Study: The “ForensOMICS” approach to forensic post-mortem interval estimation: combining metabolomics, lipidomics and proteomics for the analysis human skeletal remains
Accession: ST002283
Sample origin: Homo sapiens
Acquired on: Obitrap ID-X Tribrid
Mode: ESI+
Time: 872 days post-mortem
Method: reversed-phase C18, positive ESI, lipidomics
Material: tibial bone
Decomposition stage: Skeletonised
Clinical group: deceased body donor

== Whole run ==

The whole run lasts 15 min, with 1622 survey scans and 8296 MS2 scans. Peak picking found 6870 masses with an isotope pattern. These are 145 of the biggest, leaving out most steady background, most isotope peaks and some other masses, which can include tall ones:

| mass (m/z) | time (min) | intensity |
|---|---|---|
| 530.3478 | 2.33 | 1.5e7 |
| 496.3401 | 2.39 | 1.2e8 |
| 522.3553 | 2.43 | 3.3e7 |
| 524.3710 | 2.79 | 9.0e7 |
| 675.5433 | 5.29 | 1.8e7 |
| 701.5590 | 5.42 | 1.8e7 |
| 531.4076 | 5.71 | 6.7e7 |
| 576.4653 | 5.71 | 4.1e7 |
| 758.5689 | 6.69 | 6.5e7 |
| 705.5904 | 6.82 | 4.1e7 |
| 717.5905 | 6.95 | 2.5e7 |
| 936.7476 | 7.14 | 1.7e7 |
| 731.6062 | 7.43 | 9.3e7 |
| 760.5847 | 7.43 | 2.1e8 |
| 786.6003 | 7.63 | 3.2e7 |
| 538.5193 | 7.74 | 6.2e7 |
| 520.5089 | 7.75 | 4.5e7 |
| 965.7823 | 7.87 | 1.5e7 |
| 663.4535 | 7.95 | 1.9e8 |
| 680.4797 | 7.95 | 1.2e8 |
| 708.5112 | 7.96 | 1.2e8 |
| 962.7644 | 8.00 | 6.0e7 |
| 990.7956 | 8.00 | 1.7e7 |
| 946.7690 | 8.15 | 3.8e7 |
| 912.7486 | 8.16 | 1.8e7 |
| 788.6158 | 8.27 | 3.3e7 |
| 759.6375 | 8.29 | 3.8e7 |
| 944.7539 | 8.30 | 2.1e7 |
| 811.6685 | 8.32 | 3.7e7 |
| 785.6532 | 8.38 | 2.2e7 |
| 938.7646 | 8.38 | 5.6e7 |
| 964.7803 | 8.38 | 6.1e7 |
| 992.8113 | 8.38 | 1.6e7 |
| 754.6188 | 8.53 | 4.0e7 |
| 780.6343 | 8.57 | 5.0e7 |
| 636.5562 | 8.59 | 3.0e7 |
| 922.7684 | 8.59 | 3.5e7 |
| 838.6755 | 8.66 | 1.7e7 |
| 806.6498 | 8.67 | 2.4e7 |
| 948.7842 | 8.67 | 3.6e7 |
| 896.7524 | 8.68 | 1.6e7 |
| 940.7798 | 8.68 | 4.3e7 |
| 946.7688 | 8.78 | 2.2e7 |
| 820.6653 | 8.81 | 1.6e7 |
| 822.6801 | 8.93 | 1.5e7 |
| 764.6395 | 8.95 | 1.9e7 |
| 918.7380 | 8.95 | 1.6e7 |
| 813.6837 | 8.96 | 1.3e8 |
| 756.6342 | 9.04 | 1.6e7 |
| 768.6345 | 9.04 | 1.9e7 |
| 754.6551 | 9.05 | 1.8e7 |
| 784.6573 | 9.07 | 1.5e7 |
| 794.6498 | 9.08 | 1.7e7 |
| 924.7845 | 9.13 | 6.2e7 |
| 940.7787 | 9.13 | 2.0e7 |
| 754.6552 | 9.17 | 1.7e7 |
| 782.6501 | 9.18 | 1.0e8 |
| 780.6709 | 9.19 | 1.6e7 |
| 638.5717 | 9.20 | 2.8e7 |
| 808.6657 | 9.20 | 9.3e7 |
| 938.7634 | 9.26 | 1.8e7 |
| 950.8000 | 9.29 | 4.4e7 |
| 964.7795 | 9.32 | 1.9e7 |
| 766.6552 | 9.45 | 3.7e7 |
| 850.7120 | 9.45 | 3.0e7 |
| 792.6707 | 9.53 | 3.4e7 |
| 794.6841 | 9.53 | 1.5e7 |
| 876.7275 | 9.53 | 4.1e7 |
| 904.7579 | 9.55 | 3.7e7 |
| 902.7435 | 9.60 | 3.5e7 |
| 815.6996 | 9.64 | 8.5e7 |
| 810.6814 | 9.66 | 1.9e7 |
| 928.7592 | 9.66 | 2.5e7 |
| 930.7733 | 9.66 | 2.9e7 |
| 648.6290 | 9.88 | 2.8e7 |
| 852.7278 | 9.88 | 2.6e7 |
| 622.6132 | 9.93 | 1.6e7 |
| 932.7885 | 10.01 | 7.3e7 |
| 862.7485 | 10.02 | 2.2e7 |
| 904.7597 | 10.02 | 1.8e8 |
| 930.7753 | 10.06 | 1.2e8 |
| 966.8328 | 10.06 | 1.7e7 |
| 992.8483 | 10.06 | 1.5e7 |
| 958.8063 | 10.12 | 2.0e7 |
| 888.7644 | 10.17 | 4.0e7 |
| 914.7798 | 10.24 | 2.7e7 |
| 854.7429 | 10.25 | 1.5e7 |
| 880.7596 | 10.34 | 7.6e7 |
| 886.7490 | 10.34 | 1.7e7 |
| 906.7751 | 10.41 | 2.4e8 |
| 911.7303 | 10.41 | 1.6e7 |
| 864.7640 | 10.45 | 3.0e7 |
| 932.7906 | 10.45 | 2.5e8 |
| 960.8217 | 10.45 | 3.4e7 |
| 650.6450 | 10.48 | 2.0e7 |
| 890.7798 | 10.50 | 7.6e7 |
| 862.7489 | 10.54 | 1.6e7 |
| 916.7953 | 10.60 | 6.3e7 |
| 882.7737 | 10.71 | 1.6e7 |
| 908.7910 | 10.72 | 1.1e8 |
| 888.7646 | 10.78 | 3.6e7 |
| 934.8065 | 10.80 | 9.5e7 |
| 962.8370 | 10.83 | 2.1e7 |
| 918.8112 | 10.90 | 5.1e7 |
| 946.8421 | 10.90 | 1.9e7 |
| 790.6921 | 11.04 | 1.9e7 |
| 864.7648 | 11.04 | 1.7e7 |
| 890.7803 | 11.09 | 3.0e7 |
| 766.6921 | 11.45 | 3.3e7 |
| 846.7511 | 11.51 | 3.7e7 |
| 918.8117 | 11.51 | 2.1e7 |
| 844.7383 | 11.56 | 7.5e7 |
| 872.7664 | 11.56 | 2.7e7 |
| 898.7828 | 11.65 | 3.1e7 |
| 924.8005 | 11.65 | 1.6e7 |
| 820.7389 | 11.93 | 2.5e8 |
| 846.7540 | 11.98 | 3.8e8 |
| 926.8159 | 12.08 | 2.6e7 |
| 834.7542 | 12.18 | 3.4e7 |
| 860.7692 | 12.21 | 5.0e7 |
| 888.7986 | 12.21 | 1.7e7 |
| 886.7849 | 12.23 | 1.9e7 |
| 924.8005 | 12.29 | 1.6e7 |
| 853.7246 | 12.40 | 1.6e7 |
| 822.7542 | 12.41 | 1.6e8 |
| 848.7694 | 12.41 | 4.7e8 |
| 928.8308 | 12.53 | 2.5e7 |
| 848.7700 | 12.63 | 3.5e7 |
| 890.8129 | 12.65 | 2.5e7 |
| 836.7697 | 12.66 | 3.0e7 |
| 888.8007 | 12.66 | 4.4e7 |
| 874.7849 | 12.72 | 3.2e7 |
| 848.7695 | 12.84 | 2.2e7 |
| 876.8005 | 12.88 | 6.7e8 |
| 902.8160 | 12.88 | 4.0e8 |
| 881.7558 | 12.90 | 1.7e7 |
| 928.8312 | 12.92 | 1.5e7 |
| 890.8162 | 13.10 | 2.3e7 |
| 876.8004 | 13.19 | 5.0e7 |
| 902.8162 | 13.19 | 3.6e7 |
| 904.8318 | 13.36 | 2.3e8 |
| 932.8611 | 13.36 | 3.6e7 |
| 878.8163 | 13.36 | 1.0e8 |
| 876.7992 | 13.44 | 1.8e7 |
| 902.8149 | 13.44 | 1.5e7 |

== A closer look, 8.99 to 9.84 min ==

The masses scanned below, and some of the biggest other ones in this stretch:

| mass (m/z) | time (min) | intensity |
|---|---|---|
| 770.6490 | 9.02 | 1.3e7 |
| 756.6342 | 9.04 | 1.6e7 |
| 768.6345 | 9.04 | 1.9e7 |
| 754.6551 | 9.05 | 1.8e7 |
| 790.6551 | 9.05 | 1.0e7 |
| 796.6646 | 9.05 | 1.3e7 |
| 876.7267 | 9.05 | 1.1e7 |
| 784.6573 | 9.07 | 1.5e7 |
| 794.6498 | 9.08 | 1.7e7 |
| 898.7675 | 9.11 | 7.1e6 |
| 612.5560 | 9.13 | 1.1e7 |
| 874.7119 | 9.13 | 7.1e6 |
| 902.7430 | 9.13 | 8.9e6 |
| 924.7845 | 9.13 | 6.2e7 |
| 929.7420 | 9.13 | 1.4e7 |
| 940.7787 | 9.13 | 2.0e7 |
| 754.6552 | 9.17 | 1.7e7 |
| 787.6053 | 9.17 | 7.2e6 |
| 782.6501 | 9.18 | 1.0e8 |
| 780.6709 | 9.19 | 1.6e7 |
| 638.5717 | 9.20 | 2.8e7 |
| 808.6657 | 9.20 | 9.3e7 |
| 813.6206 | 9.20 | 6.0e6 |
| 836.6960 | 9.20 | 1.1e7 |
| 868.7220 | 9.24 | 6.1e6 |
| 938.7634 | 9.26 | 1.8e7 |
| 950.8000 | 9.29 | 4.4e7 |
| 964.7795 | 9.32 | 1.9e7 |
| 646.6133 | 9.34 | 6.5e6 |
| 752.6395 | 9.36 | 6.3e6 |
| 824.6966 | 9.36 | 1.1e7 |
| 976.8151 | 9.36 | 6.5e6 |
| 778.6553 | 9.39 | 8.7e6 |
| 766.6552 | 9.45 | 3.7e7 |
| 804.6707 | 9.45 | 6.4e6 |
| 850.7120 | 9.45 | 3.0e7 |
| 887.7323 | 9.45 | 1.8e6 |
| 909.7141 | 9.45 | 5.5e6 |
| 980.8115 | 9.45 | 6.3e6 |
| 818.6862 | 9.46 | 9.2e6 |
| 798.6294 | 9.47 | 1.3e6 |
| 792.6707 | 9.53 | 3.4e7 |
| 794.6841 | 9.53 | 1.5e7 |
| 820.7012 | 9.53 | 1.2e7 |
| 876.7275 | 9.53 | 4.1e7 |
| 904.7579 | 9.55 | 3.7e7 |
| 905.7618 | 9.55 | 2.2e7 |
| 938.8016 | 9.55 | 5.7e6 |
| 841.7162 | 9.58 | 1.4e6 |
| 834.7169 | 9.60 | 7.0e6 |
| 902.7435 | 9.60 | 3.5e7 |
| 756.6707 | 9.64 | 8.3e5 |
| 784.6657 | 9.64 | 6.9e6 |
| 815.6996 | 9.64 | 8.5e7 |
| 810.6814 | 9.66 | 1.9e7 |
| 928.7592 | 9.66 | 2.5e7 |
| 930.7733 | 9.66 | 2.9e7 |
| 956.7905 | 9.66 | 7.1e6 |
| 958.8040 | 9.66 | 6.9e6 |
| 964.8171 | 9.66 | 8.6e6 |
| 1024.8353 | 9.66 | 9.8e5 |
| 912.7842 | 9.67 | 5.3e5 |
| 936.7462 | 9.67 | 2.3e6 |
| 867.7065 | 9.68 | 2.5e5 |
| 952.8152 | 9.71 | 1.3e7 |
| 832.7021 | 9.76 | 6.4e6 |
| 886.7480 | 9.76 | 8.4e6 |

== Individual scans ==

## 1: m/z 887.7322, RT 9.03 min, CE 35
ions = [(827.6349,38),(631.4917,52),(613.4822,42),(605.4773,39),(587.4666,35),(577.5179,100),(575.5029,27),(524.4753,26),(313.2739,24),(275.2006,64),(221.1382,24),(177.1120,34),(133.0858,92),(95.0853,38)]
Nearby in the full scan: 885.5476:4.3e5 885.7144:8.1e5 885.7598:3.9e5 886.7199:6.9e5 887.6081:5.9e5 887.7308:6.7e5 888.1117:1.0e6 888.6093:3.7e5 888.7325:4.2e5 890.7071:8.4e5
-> Ion formula probably C55H99O8+. This ion alone may not settle the call. The spectrum may be mixed.
Fragment ions:
- 631.4917 C39H67O6+
- 613.4822 C39H65O5+
- 605.4773 C37H65O6+
- 587.4666 C37H63O5+
- 577.5179 C37H69O4+
- 575.5029 C37H67O4+
- 313.2739 C19H37O3+
- 275.2006 C18H27O2+
- 95.0853 C7H11+

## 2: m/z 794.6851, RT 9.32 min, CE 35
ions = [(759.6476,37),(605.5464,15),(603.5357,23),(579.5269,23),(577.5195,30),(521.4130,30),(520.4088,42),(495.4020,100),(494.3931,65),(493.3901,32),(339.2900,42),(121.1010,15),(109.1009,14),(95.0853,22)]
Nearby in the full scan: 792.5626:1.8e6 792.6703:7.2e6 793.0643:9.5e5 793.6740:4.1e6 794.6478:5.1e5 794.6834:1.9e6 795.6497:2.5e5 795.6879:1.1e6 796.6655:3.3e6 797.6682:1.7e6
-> Ion formula probably C48H92NO7+.
Fragment ions:
- 759.6476 C48H87O6+ (loss of H2O + NH3)
- 605.5464 C39H73O4+ (loss of C9H19NO3)
- 603.5357 C39H71O4+ (loss of C9H21NO3)
- 577.5195 C37H69O4+
- 495.4020 C30H55O5+
- 493.3901 C30H53O5+
- 339.2900 C21H39O3+
- 109.1009 C8H13+
- 95.0853 C7H11+

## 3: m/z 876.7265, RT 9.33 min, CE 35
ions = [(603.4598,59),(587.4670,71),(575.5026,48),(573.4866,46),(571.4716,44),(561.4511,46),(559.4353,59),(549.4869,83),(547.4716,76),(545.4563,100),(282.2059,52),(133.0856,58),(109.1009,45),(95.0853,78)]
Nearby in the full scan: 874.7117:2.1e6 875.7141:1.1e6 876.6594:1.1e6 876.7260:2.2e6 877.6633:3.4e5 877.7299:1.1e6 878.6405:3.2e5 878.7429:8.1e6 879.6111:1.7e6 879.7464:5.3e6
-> Ion formula probably C53H98NO8+. Likely class: Glycerolipids.
Fragment ions:
- 603.4598 C37H63O6+
- 587.4670 C37H63O5+
- 575.5026 C37H67O4+
- 573.4866 C37H65O4+
- 571.4716 C37H63O4+
- 561.4511 C35H61O5+
- 559.4353 C35H59O5+
- 549.4869 C35H65O4+
- 547.4716 C35H63O4+
- 545.4563 C35H61O4+
- 282.2059 C16H28NO3+
- 109.1009 C8H13+
- 95.0853 C7H11+

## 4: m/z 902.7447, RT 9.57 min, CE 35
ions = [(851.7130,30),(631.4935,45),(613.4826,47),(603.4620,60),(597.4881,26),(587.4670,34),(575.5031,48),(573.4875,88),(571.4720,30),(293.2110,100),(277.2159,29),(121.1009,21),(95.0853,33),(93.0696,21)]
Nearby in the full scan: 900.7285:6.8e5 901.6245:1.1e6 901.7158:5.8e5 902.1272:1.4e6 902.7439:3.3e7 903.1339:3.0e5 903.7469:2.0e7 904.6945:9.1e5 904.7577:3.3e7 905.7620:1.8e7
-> Ion C55H100NO8+, likely [M+NH4]+ of C55H96O8; structure open. Likely class: Glycerolipids.
Fragment ions:
- 631.4935 C39H67O6+
- 613.4826 C39H65O5+
- 603.4620 C37H63O6+
- 597.4881 C39H65O4+
- 587.4670 C37H63O5+
- 575.5031 C37H67O4+
- 573.4875 C37H65O4+
- 571.4720 C37H63O4+
- 293.2110 C18H29O3+
- 277.2159 C18H29O2+
- 95.0853 C7H11+
- 93.0696 C7H9+

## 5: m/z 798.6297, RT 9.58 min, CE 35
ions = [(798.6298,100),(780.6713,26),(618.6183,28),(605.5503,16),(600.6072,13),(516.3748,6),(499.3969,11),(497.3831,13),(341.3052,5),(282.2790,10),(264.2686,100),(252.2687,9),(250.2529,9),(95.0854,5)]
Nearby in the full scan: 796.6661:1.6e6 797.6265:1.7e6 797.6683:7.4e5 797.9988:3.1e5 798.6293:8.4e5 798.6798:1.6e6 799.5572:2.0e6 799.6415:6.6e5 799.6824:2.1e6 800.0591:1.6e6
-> Ion formula probably C48H86NaO7+. What was isolated is the M+1 isotope of that ion. The spectrum may be mixed.

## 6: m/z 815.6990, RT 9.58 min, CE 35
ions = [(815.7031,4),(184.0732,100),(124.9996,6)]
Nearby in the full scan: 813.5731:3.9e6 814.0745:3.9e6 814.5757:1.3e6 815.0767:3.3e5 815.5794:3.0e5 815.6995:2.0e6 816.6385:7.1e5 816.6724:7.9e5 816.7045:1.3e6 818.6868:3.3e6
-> Ion C47H96N2O6P+, likely [M+H]+ of C47H95N2O6P; structure open. Likely class: Sphingolipids.
Fragment ions:
- 815.7031 C47H96N2O6P+ precursor
- 184.0732 C5H15NO4P+
- 124.9996 C2H6O4P+

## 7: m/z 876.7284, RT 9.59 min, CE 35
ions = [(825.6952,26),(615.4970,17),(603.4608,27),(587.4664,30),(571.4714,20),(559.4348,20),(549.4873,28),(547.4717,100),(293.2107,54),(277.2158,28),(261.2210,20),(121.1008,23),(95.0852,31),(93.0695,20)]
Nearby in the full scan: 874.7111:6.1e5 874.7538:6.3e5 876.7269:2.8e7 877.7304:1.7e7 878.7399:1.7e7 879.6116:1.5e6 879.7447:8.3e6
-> Ion formula probably C53H98NO8+.
Fragment ions:
- 615.4970 C39H67O5+
- 603.4608 C37H63O6+
- 587.4664 C37H63O5+
- 571.4714 C37H63O4+
- 559.4348 C35H59O5+
- 549.4873 C35H65O4+
- 547.4717 C35H63O4+
- 293.2107 C18H29O3+
- 277.2158 C18H29O2+
- 261.2210 C18H29O+
- 95.0852 C7H11+
- 93.0695 C7H9+

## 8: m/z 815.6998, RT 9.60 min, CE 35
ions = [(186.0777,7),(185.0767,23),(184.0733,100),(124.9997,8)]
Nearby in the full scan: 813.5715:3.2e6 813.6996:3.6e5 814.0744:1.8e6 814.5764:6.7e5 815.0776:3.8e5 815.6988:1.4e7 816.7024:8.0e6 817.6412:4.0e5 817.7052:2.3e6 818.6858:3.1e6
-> [M+H]+ of SM 42:1;O2, C47H95N2O6P (rule-based lipid annotation).
Fragment ions:
- 184.0733 C5H15NO4P+
- 124.9997 C2H6O4P+

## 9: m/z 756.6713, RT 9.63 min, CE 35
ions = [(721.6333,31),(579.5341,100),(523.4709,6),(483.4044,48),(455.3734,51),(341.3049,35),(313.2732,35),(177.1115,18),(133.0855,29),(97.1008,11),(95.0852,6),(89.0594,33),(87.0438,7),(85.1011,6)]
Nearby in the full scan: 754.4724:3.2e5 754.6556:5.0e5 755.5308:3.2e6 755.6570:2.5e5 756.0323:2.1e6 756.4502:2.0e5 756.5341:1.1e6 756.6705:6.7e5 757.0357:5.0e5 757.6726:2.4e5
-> Ion formula probably C45H90NO7+. The spectrum may be mixed.
Fragment ions:
- 721.6333 C45H85O6+ (loss of H2O + NH3)
- 579.5341 C37H71O4+ (loss of C8H19NO3)
- 523.4709 C33H63O4+
- 483.4044 C29H55O5+
- 455.3734 C27H51O5+
- 341.3049 C21H41O3+
- 313.2732 C19H37O3+
- 97.1008 C7H13+
- 95.0852 C7H11+
- 87.0438 C4H7O2+
- 85.1011 C6H13+

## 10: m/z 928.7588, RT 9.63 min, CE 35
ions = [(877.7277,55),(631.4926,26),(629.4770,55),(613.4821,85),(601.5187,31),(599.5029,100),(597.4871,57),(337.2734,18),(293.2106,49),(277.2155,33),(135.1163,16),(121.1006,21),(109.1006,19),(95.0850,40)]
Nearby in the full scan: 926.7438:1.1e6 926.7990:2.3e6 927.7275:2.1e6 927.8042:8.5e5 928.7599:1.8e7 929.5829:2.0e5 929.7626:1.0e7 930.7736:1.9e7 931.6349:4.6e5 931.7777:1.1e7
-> Composition C55H103NNaO8+; not identified further. This ion alone may not settle the call.
Fragment ions:
- 629.4770 C37H66NaO6+
- 601.5187 C39H69O4+
- 599.5029 C39H67O4+
- 337.2734 C21H37O3+
- 293.2106 C18H29O3+
- 277.2155 C18H29O2+
- 109.1006 C8H13+
- 95.0850 C7H11+

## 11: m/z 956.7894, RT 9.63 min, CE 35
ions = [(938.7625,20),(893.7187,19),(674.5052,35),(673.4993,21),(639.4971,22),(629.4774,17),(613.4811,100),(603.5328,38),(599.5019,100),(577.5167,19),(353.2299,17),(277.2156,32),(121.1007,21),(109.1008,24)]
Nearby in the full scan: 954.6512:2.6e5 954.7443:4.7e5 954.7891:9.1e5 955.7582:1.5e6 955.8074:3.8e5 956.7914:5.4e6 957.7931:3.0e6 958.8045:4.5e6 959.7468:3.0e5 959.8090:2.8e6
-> Ion formula probably C59H106NO8+.
Fragment ions:
- 893.7187 C57H97O7+
- 673.4993 C41H69O7+
- 639.4971 C41H67O5+
- 629.4774 C39H65O6+
- 613.4811 C39H65O5+
- 603.5328 C39H71O4+
- 599.5019 C39H67O4+
- 577.5167 C37H69O4+
- 277.2156 C18H29O2+
- 109.1008 C8H13+

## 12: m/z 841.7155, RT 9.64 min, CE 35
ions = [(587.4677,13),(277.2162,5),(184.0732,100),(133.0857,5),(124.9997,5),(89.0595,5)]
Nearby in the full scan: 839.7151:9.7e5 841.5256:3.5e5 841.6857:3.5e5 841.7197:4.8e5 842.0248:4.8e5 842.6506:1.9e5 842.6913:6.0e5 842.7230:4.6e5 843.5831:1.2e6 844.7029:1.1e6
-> [M+H]+ of SM 44:2;O2, C49H97N2O6P.
Fragment ions:
- 277.2162 C18H29O2+
- 184.0732 C5H15NO4P+
- 124.9997 C2H6O4P+

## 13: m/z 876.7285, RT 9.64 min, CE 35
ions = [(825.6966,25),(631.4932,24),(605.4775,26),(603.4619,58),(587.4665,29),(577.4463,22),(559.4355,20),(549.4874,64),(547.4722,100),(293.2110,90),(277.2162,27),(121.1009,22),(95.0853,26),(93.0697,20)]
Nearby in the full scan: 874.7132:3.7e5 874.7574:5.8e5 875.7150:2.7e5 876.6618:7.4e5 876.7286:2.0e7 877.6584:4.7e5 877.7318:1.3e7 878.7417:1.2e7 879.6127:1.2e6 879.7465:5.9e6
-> Ion formula probably C53H98NO8+.
Fragment ions:
- 631.4932 C39H67O6+
- 605.4775 C37H65O6+
- 603.4619 C37H63O6+
- 587.4665 C37H63O5+
- 577.4463 C35H61O6+
- 559.4355 C35H59O5+
- 549.4874 C35H65O4+
- 547.4722 C35H63O4+
- 293.2110 C18H29O3+
- 277.2162 C18H29O2+
- 95.0853 C7H11+
- 93.0697 C7H9+

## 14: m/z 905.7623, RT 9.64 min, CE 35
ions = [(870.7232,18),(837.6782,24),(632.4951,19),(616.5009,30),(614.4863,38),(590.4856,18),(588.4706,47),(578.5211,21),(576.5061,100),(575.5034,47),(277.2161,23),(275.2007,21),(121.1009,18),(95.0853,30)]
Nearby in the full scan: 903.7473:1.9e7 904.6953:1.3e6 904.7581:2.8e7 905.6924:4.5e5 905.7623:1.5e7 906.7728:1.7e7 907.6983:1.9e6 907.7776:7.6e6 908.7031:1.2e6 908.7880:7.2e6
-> Ion formula probably C55H102NO8+. What was isolated is the M+1 isotope of that ion.

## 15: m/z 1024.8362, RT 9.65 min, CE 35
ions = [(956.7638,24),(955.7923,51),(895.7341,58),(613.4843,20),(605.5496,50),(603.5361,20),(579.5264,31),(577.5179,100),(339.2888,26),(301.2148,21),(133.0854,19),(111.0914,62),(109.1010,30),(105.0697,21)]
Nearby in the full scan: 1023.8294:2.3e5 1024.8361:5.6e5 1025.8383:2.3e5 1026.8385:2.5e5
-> Ion formula probably C67H110NO6+. This scan alone may not settle the call.
Fragment ions:
- 956.7638 C66H100O4+•
- 895.7341 C64H95O2+
- 605.5496 C39H73O4+
- 577.5179 C37H69O4+
- 339.2888 C21H39O3+
- 301.2148 C20H29O2+
- 109.1010 C8H13+
- 105.0697 C8H9+

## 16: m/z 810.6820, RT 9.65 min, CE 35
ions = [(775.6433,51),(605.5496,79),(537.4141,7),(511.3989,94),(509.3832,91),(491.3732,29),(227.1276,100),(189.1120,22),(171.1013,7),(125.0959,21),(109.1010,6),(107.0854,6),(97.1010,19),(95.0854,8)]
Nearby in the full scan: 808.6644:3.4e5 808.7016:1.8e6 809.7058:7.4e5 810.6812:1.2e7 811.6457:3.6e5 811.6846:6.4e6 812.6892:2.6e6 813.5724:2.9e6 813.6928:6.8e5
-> Ion formula probably C48H92NO8+.
Fragment ions:
- 775.6433 C48H87O7+ (loss of H2O + NH3)
- 605.5496 C39H73O4+
- 537.4141 C32H57O6+
- 511.3989 C30H55O6+
- 509.3832 C30H53O6+
- 227.1276 C12H19O4+
- 189.1120 C9H17O4+
- 171.1013 C9H15O3+
- 125.0959 C8H13O+
- 109.1010 C8H13+
- 107.0854 C8H11+
- 97.1010 C7H13+
- 95.0854 C7H11+

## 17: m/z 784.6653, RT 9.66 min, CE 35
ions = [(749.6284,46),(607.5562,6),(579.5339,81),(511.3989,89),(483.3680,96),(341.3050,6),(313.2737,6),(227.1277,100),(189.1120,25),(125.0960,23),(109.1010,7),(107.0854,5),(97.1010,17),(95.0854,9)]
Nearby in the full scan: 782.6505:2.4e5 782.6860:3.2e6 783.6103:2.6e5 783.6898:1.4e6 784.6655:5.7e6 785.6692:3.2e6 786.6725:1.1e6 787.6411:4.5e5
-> Ion formula probably C46H90NO8+.
Fragment ions:
- 749.6284 C46H85O7+ (loss of H2O + NH3)
- 579.5339 C37H71O4+
- 511.3989 C30H55O6+
- 483.3680 C28H51O6+
- 341.3050 C21H41O3+
- 313.2737 C19H37O3+
- 227.1277 C12H19O4+
- 189.1120 C9H17O4+
- 125.0960 C8H13O+
- 109.1010 C8H13+
- 107.0854 C8H11+
- 97.1010 C7H13+
- 95.0854 C7H11+

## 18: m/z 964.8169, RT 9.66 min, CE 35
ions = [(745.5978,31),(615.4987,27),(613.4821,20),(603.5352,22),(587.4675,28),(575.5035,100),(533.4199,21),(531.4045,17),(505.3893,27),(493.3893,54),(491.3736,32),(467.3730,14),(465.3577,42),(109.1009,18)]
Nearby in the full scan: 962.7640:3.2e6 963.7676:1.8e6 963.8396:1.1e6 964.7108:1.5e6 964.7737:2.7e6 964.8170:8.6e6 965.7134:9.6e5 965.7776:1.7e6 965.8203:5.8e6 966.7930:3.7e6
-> Low-mass fragments fit 109.1009 C8H13+. No confident formula. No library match.

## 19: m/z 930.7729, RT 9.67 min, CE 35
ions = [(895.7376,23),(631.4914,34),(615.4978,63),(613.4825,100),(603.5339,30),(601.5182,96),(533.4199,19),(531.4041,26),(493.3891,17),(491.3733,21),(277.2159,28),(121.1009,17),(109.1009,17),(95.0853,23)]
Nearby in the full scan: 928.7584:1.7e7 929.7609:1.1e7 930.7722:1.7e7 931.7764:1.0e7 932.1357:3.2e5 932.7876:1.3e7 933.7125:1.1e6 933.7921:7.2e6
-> Ion formula probably C57H104NO8+.
Fragment ions:
- 895.7376 C57H99O7+ (loss of H2O + NH3)
- 631.4914 C39H67O6+
- 615.4978 C39H67O5+
- 613.4825 C39H65O5+
- 603.5339 C39H71O4+
- 601.5182 C39H69O4+
- 533.4199 C33H57O5+
- 531.4041 C33H55O5+
- 493.3891 C30H53O5+
- 491.3733 C30H51O5+
- 277.2159 C18H29O2+
- 109.1009 C8H13+
- 95.0853 C7H11+

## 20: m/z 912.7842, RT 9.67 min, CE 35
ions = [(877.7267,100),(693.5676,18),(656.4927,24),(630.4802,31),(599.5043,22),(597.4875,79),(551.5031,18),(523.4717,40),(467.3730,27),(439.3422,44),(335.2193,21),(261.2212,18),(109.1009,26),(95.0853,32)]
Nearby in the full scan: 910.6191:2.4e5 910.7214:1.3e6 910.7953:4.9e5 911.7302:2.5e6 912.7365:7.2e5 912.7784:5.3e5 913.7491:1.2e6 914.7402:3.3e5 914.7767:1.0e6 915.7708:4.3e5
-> Low-mass fragments fit 109.1009 C8H13+, 95.0853 C7H11+. No confident formula. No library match. The spectrum may be mixed.

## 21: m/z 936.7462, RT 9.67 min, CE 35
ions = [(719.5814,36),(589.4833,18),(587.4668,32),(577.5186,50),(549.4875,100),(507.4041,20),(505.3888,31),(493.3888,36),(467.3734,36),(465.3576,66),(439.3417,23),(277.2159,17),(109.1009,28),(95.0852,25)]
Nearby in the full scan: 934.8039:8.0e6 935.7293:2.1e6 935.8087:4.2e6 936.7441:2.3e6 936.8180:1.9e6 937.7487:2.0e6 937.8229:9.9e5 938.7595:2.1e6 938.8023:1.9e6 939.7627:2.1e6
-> Low-mass fragments fit 109.1009 C8H13+, 95.0852 C7H11+. No confident formula. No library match.

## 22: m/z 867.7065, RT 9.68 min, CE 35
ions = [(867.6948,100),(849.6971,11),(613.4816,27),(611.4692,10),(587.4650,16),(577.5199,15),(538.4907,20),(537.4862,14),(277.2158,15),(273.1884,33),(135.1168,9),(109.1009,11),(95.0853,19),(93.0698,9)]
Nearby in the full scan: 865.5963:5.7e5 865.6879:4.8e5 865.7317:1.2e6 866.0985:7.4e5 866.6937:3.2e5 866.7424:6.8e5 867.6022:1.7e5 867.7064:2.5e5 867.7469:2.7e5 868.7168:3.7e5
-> Neutral losses: H2O to 849.6971. Low-mass fragments fit 109.1009 C8H13+, 95.0853 C7H11+, 93.0698 C7H9+. No confident formula. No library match. The spectrum may be mixed.

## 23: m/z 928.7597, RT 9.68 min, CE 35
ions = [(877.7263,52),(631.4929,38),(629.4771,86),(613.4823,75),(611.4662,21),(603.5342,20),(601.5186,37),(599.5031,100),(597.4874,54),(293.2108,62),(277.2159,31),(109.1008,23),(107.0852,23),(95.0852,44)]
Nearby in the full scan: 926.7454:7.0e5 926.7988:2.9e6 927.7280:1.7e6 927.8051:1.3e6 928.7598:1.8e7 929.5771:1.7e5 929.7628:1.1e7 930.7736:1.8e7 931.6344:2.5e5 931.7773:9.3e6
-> Ion formula probably C55H103NNaO8+. This ion alone may not settle the call.
Fragment ions:
- 631.4929 C39H67O6+
- 611.4662 C37H64NaO5+
- 603.5342 C39H71O4+
- 601.5186 C39H69O4+
- 599.5031 C39H67O4+
- 293.2108 C18H29O3+
- 277.2159 C18H29O2+
- 109.1008 C8H13+
- 107.0852 C8H11+
- 95.0852 C7H11+

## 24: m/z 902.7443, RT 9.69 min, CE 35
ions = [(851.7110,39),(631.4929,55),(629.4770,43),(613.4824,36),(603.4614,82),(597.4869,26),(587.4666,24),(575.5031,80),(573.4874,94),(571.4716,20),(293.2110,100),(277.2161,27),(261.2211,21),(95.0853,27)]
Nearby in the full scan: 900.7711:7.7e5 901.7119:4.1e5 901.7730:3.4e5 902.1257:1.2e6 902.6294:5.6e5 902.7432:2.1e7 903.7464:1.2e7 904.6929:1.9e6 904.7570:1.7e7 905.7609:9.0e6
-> Ion C55H100NO8+, likely [M+NH4]+ of C55H96O8; structure open.
Fragment ions:
- 631.4929 C39H67O6+
- 629.4770 C39H65O6+
- 613.4824 C39H65O5+
- 603.4614 C37H63O6+
- 597.4869 C39H65O4+
- 587.4666 C37H63O5+
- 575.5031 C37H67O4+
- 573.4874 C37H65O4+
- 571.4716 C37H63O4+
- 293.2110 C18H29O3+
- 277.2161 C18H29O2+
- 261.2211 C18H29O+
- 95.0853 C7H11+

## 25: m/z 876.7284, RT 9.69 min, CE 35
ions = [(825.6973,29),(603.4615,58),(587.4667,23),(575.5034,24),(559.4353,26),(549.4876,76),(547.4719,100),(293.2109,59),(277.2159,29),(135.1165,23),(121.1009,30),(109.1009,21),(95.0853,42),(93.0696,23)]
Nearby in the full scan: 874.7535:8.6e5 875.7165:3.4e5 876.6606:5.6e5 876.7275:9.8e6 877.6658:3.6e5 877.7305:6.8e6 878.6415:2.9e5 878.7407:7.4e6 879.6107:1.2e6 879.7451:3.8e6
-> Ion formula probably C53H98NO8+.
Fragment ions:
- 603.4615 C37H63O6+
- 587.4667 C37H63O5+
- 575.5034 C37H67O4+
- 559.4353 C35H59O5+
- 549.4876 C35H65O4+
- 547.4719 C35H63O4+
- 293.2109 C18H29O3+
- 277.2159 C18H29O2+
- 109.1009 C8H13+
- 95.0853 C7H11+
- 93.0696 C7H9+

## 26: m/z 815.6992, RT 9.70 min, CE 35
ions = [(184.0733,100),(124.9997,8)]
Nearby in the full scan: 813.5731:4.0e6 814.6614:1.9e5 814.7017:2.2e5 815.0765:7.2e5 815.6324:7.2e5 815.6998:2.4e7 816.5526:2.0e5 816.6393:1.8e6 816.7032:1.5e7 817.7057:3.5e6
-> Ion C47H96N2O6P+, likely [M+H]+ of C47H95N2O6P; structure open. Likely class: Sphingolipids.
Fragment ions:
- 184.0733 C5H15NO4P+
- 124.9997 C2H6O4P+

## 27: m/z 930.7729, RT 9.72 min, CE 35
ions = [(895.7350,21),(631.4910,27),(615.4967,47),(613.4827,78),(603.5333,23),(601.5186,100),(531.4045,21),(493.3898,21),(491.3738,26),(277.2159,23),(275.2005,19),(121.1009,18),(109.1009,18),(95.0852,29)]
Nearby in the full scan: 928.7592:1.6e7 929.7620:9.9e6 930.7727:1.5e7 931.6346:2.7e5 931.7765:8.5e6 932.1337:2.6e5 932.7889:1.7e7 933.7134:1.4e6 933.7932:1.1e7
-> Composition C57H104NO8+; not identified further.
Fragment ions:
- 895.7350 C57H99O7+ (loss of H2O + NH3)
- 631.4910 C39H67O6+
- 615.4967 C39H67O5+
- 613.4827 C39H65O5+
- 603.5333 C39H71O4+
- 601.5186 C39H69O4+
- 531.4045 C33H55O5+
- 491.3738 C30H51O5+
- 277.2159 C18H29O2+
- 275.2005 C18H27O2+
- 109.1009 C8H13+
- 95.0852 C7H11+

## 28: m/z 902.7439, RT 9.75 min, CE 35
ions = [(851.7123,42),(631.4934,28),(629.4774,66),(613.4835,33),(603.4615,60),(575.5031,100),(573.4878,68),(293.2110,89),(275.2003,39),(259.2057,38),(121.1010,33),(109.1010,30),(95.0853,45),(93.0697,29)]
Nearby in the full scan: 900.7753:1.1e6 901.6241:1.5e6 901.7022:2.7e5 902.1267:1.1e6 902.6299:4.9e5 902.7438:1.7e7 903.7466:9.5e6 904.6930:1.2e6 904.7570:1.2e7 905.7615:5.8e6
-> Ion C55H100NO8+, likely [M+NH4]+ of C55H96O8; structure open. Likely class: Glycerolipids.
Fragment ions:
- 631.4934 C39H67O6+
- 629.4774 C39H65O6+
- 613.4835 C39H65O5+
- 603.4615 C37H63O6+
- 575.5031 C37H67O4+
- 573.4878 C37H65O4+
- 293.2110 C18H29O3+
- 275.2003 C18H27O2+
- 259.2057 C18H27O+
- 109.1010 C8H13+
- 95.0853 C7H11+
- 93.0697 C7H9+

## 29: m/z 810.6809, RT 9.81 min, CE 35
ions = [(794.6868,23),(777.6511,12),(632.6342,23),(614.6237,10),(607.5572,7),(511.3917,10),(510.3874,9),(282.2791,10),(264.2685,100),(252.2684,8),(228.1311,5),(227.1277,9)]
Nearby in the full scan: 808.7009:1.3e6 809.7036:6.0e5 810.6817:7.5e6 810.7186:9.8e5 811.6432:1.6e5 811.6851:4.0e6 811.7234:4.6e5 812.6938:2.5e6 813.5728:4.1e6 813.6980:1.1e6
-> hexosylceramide; HexCer 18:1;O2/24:1; C48H91NO8; [M+H]+.
Fragment ions:
- 632.6342 C42H82NO2+ (loss of C6H10O6)
- 614.6237 C42H80NO+ (loss of C6H12O7)
- 282.2791 C18H36NO+
- 264.2685 C18H34N+
- 252.2684 C17H34N+
- 227.1277 C12H19O4+

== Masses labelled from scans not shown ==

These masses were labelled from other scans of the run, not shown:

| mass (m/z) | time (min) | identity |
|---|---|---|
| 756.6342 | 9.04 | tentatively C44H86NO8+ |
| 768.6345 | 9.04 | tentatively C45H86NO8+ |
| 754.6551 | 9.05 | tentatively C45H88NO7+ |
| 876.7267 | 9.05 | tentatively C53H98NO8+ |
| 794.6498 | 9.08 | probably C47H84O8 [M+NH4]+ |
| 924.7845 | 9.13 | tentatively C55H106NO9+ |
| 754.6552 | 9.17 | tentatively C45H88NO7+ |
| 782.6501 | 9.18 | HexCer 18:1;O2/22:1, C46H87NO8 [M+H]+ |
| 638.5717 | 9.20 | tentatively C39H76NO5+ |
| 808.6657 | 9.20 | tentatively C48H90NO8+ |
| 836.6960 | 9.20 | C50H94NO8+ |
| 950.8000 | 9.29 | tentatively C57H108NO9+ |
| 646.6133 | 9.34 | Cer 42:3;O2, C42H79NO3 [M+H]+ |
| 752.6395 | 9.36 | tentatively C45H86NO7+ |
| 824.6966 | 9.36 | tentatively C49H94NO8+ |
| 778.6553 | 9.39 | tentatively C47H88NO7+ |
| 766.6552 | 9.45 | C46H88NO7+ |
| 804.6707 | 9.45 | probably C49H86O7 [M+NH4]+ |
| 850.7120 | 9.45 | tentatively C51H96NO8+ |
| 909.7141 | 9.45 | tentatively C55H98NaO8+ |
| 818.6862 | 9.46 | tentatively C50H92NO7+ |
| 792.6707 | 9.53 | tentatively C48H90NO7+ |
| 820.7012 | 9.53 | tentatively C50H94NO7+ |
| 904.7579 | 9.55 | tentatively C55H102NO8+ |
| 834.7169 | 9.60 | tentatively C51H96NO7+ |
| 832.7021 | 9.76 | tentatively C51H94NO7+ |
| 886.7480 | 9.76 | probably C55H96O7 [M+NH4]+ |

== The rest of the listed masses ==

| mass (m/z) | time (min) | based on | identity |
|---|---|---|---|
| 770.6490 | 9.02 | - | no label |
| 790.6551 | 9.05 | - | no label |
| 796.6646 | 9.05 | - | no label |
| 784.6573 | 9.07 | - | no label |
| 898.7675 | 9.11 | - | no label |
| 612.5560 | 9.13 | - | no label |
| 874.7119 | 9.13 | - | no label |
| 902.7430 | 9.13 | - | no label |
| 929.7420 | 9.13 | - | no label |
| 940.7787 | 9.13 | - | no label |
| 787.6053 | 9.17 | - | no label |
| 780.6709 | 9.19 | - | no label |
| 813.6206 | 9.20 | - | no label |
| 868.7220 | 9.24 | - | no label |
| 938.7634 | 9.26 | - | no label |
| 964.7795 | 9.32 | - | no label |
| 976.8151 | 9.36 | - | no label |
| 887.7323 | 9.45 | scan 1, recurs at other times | tentatively C55H99O8+ (the spectrum may be mixed) (perhaps background, or a peak's tail) |
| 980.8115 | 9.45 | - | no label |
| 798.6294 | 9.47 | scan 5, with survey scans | probably an isotope peak of 797.6257 |
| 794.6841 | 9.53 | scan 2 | tentatively C48H92NO7+ |
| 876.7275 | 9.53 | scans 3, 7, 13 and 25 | tentatively C53H98NO8+ |
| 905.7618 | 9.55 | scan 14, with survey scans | probably an isotope peak of 904.7579 |
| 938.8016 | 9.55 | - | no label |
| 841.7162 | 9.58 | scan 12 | SM 44:2;O2, C49H97N2O6P [M+H]+ |
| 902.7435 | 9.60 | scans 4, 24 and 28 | probably C55H96O8 [M+NH4]+ |
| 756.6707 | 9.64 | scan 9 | tentatively C45H90NO7+ (the spectrum may be mixed) |
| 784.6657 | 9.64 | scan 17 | tentatively C46H90NO8+ |
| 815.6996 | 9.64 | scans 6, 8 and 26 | SM 42:1;O2, C47H95N2O6P [M+H]+ |
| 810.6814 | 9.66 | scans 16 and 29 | HexCer 18:1;O2/24:1, C48H91NO8 [M+H]+ |
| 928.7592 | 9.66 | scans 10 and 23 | probably C55H103NNaO8+ |
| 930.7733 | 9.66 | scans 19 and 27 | tentatively C57H104NO8+ |
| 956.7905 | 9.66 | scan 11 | tentatively C59H106NO8+ |
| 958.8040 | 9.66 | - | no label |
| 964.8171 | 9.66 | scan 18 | no label |
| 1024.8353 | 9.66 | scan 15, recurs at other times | tentatively C67H110NO6+ (perhaps background, or a peak's tail) |
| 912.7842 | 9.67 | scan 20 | no label |
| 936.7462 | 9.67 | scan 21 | no label |
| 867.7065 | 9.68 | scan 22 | no label |
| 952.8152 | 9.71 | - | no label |